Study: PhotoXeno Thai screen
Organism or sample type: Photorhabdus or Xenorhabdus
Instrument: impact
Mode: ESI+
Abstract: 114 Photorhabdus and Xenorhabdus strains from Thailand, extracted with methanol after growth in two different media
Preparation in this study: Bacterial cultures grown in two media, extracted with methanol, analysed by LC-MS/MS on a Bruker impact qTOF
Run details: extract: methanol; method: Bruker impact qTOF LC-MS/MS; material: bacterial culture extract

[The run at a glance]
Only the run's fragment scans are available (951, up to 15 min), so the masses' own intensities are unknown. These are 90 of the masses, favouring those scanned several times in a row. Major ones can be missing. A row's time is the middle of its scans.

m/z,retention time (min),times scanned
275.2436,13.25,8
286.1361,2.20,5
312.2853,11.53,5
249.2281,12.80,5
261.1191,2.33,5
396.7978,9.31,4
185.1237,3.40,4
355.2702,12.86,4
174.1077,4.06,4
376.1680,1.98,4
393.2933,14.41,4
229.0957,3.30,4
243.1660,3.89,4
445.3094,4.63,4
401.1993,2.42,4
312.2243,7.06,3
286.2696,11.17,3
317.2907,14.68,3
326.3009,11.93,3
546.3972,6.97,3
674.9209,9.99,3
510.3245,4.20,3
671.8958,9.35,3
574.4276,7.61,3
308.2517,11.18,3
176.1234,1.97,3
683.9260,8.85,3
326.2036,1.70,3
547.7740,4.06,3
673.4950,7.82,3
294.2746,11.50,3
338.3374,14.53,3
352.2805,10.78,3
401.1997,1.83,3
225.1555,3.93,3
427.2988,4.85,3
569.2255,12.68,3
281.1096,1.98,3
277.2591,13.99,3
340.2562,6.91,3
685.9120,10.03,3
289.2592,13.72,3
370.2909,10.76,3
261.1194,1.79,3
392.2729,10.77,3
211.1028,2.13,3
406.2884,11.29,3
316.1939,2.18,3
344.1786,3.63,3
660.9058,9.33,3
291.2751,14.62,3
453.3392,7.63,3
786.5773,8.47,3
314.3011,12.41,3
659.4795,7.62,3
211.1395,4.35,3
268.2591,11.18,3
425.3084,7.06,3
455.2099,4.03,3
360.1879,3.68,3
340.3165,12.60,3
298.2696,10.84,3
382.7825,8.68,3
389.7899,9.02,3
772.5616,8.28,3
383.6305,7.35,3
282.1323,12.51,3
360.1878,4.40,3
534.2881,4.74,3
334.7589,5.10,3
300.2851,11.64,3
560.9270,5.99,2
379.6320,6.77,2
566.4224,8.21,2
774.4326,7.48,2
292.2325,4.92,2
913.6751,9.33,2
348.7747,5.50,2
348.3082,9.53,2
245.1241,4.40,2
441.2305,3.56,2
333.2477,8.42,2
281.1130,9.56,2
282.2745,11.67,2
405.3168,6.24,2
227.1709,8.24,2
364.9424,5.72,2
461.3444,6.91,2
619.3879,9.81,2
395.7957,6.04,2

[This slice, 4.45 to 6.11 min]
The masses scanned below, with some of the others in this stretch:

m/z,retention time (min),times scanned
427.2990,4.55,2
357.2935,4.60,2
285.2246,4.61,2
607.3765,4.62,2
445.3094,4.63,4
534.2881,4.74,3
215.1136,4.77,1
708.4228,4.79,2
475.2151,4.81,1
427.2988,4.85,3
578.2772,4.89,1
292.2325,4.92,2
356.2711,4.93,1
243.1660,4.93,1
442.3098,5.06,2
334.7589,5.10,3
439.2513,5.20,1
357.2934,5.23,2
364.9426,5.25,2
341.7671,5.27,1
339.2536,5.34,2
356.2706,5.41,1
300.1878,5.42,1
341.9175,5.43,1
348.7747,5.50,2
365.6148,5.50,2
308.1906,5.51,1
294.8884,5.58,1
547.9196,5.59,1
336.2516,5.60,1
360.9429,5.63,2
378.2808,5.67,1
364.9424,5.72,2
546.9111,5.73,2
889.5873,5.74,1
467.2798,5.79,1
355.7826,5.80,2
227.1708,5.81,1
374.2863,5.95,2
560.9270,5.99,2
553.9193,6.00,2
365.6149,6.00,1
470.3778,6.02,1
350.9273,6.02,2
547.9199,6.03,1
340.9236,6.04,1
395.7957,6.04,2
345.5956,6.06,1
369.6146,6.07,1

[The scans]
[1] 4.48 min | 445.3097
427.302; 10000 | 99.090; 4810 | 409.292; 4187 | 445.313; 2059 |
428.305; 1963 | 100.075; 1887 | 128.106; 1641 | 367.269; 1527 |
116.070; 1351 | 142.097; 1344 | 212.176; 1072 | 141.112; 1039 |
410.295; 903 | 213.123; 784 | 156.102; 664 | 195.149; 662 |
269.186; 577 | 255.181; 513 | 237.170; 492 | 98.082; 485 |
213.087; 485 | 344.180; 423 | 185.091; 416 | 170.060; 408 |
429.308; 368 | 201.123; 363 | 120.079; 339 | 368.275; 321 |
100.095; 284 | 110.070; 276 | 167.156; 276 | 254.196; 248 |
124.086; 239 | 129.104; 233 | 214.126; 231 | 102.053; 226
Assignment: Best ion formula, uncertain: C20H41N6O5+. This ion alone may not settle the call. Estimated probability 0.78.
Fragment ions:
99.090 C5H11N2+
100.075 C5H10NO+
116.070 C5H10NO2+
128.106 C7H14NO+
141.112 C6H13N4+
142.097 C6H12N3O+
156.102 C8H14NO2+
170.060 C11H8NO+
185.091 C8H13N2O3+
195.149 C11H19N2O+
212.176 C11H22N3O+
213.123 C10H17N2O3+
367.269 C19H35N4O3+ loss of CH6N2O2
409.292 C20H37N6O3+ loss of 2 H2O
427.302 C20H39N6O4+ loss of H2O
445.313 C20H41N6O5+ precursor

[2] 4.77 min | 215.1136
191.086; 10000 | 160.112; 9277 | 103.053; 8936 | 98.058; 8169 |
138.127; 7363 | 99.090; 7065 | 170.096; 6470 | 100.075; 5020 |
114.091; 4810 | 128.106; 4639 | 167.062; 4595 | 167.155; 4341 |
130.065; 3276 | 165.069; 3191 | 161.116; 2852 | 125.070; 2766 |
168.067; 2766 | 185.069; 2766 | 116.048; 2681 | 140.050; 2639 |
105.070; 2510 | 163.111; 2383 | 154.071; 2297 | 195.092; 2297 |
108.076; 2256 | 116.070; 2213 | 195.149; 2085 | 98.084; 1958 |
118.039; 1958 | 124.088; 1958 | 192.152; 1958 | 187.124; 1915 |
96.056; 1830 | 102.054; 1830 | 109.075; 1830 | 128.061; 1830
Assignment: Low-mass fragments fit 116.070 C5H10NO2+, 102.054 C4H8NO2+, 99.090 C5H11N2+.

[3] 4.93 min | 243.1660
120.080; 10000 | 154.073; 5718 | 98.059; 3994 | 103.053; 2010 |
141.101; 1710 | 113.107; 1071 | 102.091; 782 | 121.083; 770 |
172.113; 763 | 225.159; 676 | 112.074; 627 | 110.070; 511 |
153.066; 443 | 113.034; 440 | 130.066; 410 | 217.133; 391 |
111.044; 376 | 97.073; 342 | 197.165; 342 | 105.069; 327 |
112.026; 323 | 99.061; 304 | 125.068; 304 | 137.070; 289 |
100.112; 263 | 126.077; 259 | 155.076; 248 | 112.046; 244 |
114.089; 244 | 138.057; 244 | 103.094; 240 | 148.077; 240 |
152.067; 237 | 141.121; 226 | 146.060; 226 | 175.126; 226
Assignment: Tentative formulas, best first: C12H23N2O3+, score 0.59. Top candidate: [M+H]+ of C12H22N2O3. Assuming C12H23N2O3+: fragment formulas: 225.159 C12H21N2O2+, 141.101 C7H13N2O+, 130.066 C9H8N+, 120.080 C8H10N+, 113.107 C6H13N2+, 113.034 C4H5N2O2+, 112.074 C6H10NO+, 103.053 C8H7+, 102.091 C5H12NO+, 98.059 C5H8NO+.

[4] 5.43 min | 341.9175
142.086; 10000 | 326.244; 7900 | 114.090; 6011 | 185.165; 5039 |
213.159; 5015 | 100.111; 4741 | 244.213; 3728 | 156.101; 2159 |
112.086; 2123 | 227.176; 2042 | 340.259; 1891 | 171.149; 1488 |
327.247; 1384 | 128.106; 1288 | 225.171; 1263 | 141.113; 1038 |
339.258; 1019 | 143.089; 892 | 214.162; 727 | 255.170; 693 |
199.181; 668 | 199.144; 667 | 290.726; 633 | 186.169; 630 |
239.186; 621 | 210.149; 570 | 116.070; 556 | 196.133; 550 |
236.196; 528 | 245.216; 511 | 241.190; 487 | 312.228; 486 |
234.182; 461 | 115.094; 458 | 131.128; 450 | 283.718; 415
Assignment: Low-mass fragments fit 116.070 C5H10NO2+, 100.111 C6H14N+.

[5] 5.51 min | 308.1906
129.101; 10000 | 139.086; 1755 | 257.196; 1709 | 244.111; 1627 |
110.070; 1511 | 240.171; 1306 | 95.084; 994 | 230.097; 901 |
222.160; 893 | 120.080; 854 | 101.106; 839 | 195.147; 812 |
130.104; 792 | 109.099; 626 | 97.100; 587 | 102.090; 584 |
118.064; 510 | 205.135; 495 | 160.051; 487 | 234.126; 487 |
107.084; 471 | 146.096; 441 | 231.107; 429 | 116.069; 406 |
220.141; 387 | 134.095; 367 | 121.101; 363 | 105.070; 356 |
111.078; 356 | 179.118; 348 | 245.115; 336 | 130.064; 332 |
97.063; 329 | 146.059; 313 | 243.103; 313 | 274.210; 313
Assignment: Low-mass fragments fit 101.106 C5H13N2+, 97.100 C7H13+.

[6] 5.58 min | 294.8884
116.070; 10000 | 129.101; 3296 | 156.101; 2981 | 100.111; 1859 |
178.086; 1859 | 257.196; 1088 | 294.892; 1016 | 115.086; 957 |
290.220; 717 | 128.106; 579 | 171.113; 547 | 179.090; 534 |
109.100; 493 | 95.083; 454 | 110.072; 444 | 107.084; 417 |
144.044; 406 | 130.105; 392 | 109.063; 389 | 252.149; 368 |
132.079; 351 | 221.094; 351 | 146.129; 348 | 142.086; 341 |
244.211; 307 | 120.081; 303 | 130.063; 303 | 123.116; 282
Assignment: No annotation.

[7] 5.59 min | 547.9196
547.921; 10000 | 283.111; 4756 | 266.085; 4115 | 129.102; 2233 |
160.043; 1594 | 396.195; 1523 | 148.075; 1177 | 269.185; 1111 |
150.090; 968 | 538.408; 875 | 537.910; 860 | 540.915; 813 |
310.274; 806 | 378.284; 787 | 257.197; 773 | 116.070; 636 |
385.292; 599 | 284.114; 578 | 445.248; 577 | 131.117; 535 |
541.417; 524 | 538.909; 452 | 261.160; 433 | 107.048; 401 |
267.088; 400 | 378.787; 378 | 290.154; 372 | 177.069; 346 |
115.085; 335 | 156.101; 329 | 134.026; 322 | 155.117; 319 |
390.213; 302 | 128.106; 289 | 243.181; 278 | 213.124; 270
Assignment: Low-mass fragments fit 116.070 C5H10NO2+, 115.085 C5H11N2O+.

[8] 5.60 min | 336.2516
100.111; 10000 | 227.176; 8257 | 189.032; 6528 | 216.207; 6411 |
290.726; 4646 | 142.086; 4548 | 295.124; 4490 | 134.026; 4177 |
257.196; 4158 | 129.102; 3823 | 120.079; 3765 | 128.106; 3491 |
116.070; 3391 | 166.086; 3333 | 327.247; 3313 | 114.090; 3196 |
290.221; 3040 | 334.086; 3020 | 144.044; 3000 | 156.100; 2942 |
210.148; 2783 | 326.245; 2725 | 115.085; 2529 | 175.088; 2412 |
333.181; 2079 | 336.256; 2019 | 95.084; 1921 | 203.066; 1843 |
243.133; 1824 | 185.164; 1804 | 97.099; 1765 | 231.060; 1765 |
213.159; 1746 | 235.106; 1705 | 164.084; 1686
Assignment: Ion C20H34NO3+, likely [M+H]+ of C20H33NO3; structure open. Estimated probability 0.72.
Ranked candidates for C20H33NO3 [M+H]+:
Oxeladin, CCN(CC)CCOCCOC(=O)C(CC)(CC)c1ccccc1 0.34
CCCCCNCC1C(=O)OC2CC3=CCCC(C)C3(C)C(O)C21 0.06
something else 0.60
Fragment ions:
95.084 C7H11+
97.099 C7H13+
100.111 C6H14N+
114.090 C6H12NO+
116.070 C5H10NO2+
120.079 C8H10N+
128.106 C7H14NO+
142.086 C7H12NO2+
144.044 C9H6NO+
156.100 C8H14NO2+
166.086 C9H12NO2+
210.148 C12H20NO2+
227.176 C17H23+

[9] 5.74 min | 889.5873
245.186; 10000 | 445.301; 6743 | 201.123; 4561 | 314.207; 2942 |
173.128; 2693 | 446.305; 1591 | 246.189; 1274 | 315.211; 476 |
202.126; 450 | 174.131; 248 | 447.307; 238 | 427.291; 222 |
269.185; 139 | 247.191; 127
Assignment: The ion is C42H81N8O12+. Estimated probability 0.96.
Fragment ions:
173.128 C8H17N2O2+
201.123 C9H17N2O3+
245.186 C12H25N2O3+

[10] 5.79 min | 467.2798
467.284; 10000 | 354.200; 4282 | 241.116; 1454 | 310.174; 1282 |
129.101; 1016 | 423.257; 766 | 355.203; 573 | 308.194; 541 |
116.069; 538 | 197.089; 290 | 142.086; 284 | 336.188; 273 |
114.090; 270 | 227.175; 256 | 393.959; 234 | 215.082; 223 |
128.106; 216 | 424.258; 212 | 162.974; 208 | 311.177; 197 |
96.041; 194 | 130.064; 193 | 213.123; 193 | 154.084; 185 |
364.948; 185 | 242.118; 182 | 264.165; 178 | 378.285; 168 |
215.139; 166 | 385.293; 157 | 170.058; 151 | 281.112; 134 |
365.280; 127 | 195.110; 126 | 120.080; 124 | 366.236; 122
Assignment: Ion C21H40N4NaO6+, likely [M+Na]+ of C21H40N4O6; structure open. This ion alone may not settle the call. Estimated probability 0.78.
Fragment ions:
96.041 C3H7NNaO+
114.090 C6H12NO+
116.069 C5H10NO2+
128.106 C7H14NO+
130.064 C9H8N+
142.086 C7H12NO2+
264.165 C12H23N3NaO2+
467.284 C21H40N4NaO6+ precursor

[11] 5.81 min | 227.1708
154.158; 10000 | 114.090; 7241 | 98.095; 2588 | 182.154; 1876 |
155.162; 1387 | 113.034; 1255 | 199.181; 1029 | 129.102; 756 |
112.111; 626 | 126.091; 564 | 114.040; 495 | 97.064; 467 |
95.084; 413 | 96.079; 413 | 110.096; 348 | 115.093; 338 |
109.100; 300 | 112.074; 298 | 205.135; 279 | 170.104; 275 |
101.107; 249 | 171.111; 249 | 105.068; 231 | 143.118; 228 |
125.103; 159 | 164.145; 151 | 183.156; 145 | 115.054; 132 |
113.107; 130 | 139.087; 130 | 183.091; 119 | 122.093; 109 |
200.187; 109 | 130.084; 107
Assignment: The ion is C12H23N2O2+. Estimated probability 1.00.
Fragment ions:
95.084 C7H11+
96.079 C6H10N+
97.064 C6H9O+
98.095 C6H12N+
112.111 C7H14N+
113.034 C4H5N2O2+
114.090 C6H12NO+
126.091 C7H12NO+
154.158 C10H20N+ loss of C2H3NO2
182.154 C11H20NO+ loss of CH3NO
199.181 C11H23N2O+ loss of CO

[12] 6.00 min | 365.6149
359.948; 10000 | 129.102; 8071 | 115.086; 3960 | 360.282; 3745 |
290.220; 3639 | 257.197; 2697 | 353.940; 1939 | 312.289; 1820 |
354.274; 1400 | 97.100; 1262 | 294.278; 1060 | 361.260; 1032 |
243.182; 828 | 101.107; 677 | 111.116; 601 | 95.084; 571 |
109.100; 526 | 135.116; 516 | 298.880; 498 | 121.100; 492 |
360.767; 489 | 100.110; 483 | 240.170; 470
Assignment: Low-mass fragments fit 115.086 C5H11N2O+, 111.116 C8H15+, 101.107 C5H13N2+, 97.100 C7H13+.

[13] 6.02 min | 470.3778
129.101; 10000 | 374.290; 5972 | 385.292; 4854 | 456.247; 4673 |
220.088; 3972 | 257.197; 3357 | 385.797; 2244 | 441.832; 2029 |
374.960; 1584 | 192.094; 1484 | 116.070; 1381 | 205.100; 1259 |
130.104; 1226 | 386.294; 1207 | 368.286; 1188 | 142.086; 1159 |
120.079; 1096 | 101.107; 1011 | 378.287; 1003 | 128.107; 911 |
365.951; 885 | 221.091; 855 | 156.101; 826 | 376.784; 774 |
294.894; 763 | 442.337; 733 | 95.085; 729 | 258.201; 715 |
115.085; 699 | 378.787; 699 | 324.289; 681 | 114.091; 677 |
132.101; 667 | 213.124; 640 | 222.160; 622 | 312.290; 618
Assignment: Low-mass fragments fit 116.070 C5H10NO2+, 115.085 C5H11N2O+, 101.107 C5H13N2+.

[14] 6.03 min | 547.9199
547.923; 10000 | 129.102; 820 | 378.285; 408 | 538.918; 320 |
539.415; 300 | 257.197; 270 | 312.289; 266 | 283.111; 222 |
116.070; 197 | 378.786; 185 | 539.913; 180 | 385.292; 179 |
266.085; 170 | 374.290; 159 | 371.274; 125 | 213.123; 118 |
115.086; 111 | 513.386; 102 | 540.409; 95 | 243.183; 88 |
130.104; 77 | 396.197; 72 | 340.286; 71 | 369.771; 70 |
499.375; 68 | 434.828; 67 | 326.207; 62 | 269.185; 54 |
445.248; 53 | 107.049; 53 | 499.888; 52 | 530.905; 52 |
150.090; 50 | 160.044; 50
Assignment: Low-mass fragments fit 116.070 C5H10NO2+, 115.086 C5H11N2O+.

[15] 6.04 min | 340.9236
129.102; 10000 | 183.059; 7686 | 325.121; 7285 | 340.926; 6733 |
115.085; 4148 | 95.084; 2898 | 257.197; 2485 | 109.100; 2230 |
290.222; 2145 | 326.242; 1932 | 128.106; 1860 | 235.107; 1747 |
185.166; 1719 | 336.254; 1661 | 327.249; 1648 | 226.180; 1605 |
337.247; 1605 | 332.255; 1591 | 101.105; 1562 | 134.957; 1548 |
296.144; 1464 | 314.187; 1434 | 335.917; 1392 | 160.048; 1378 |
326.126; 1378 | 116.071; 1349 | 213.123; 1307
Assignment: Low-mass fragments fit 116.071 C5H10NO2+, 115.085 C5H11N2O+.

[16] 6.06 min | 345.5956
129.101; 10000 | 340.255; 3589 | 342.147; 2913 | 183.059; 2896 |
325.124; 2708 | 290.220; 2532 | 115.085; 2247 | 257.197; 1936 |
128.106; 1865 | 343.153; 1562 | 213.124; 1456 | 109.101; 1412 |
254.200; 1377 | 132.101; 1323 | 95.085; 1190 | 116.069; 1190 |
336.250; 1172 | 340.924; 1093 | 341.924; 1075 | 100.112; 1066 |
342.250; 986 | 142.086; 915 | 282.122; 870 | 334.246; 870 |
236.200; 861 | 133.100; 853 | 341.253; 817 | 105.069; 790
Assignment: Low-mass fragments fit 116.069 C5H10NO2+, 115.085 C5H11N2O+, 100.112 C6H14N+.

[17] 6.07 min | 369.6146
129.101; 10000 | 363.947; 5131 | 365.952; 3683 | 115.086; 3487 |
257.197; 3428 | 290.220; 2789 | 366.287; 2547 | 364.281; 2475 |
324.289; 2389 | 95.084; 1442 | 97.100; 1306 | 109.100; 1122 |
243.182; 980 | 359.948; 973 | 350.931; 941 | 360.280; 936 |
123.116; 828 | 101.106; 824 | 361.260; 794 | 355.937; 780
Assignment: Low-mass fragments fit 115.086 C5H11N2O+, 101.106 C5H13N2+, 97.100 C7H13+.

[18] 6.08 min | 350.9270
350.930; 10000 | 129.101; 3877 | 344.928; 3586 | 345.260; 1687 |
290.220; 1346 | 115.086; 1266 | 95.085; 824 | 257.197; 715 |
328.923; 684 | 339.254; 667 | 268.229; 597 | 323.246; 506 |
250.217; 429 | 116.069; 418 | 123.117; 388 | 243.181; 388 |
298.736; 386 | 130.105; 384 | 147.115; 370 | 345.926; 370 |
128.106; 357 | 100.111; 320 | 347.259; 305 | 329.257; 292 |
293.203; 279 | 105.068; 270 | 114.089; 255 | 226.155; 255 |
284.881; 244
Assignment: Low-mass fragments fit 116.069 C5H10NO2+, 115.086 C5H11N2O+, 100.111 C6H14N+.

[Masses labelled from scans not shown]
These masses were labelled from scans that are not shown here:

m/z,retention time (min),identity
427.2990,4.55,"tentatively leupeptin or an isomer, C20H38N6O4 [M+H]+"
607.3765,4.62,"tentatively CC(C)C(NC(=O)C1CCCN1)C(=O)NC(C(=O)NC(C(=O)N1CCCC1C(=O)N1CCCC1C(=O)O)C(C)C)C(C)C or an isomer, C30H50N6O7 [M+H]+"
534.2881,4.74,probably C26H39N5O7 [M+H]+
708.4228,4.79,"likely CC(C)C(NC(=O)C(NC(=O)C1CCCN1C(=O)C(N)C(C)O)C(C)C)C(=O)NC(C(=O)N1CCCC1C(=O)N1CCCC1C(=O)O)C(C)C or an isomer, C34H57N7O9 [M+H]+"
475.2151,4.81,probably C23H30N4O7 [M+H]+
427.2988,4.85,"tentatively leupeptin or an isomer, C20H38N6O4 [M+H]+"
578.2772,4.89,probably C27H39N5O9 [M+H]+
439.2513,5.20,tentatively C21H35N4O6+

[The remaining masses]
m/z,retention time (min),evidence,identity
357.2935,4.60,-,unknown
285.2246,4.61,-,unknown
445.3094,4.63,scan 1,tentatively C20H41N6O5+
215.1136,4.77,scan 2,unknown
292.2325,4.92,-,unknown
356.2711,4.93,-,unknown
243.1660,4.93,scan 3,unknown
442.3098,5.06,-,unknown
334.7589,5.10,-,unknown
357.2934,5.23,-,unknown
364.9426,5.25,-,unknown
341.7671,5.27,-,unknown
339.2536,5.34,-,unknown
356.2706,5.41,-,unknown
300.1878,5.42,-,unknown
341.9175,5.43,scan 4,unknown
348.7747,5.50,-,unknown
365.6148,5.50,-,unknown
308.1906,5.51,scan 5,unknown
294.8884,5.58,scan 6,unknown
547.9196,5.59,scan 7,unknown
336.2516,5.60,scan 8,probably C20H33NO3 [M+H]+
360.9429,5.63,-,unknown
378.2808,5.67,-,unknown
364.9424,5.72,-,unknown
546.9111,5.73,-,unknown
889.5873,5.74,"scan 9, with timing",probably [2M+H]+ of the molecule that gives 467.2798 (C21H40N4O6)
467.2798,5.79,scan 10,probably C21H40N4O6 [M+Na]+
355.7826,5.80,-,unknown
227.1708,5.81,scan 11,C12H23N2O2+
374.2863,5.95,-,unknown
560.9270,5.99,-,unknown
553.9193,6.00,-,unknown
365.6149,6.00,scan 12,unknown
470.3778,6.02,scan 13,unknown
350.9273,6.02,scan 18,unknown
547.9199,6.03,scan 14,unknown
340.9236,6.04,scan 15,unknown
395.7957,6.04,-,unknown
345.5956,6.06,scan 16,unknown
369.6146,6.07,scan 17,unknown

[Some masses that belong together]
- At 5.79 min, 2 masses probably come from one molecule, C21H40N4O6: 467.2798 [M+Na]+ and 889.5873 [2M+H]+.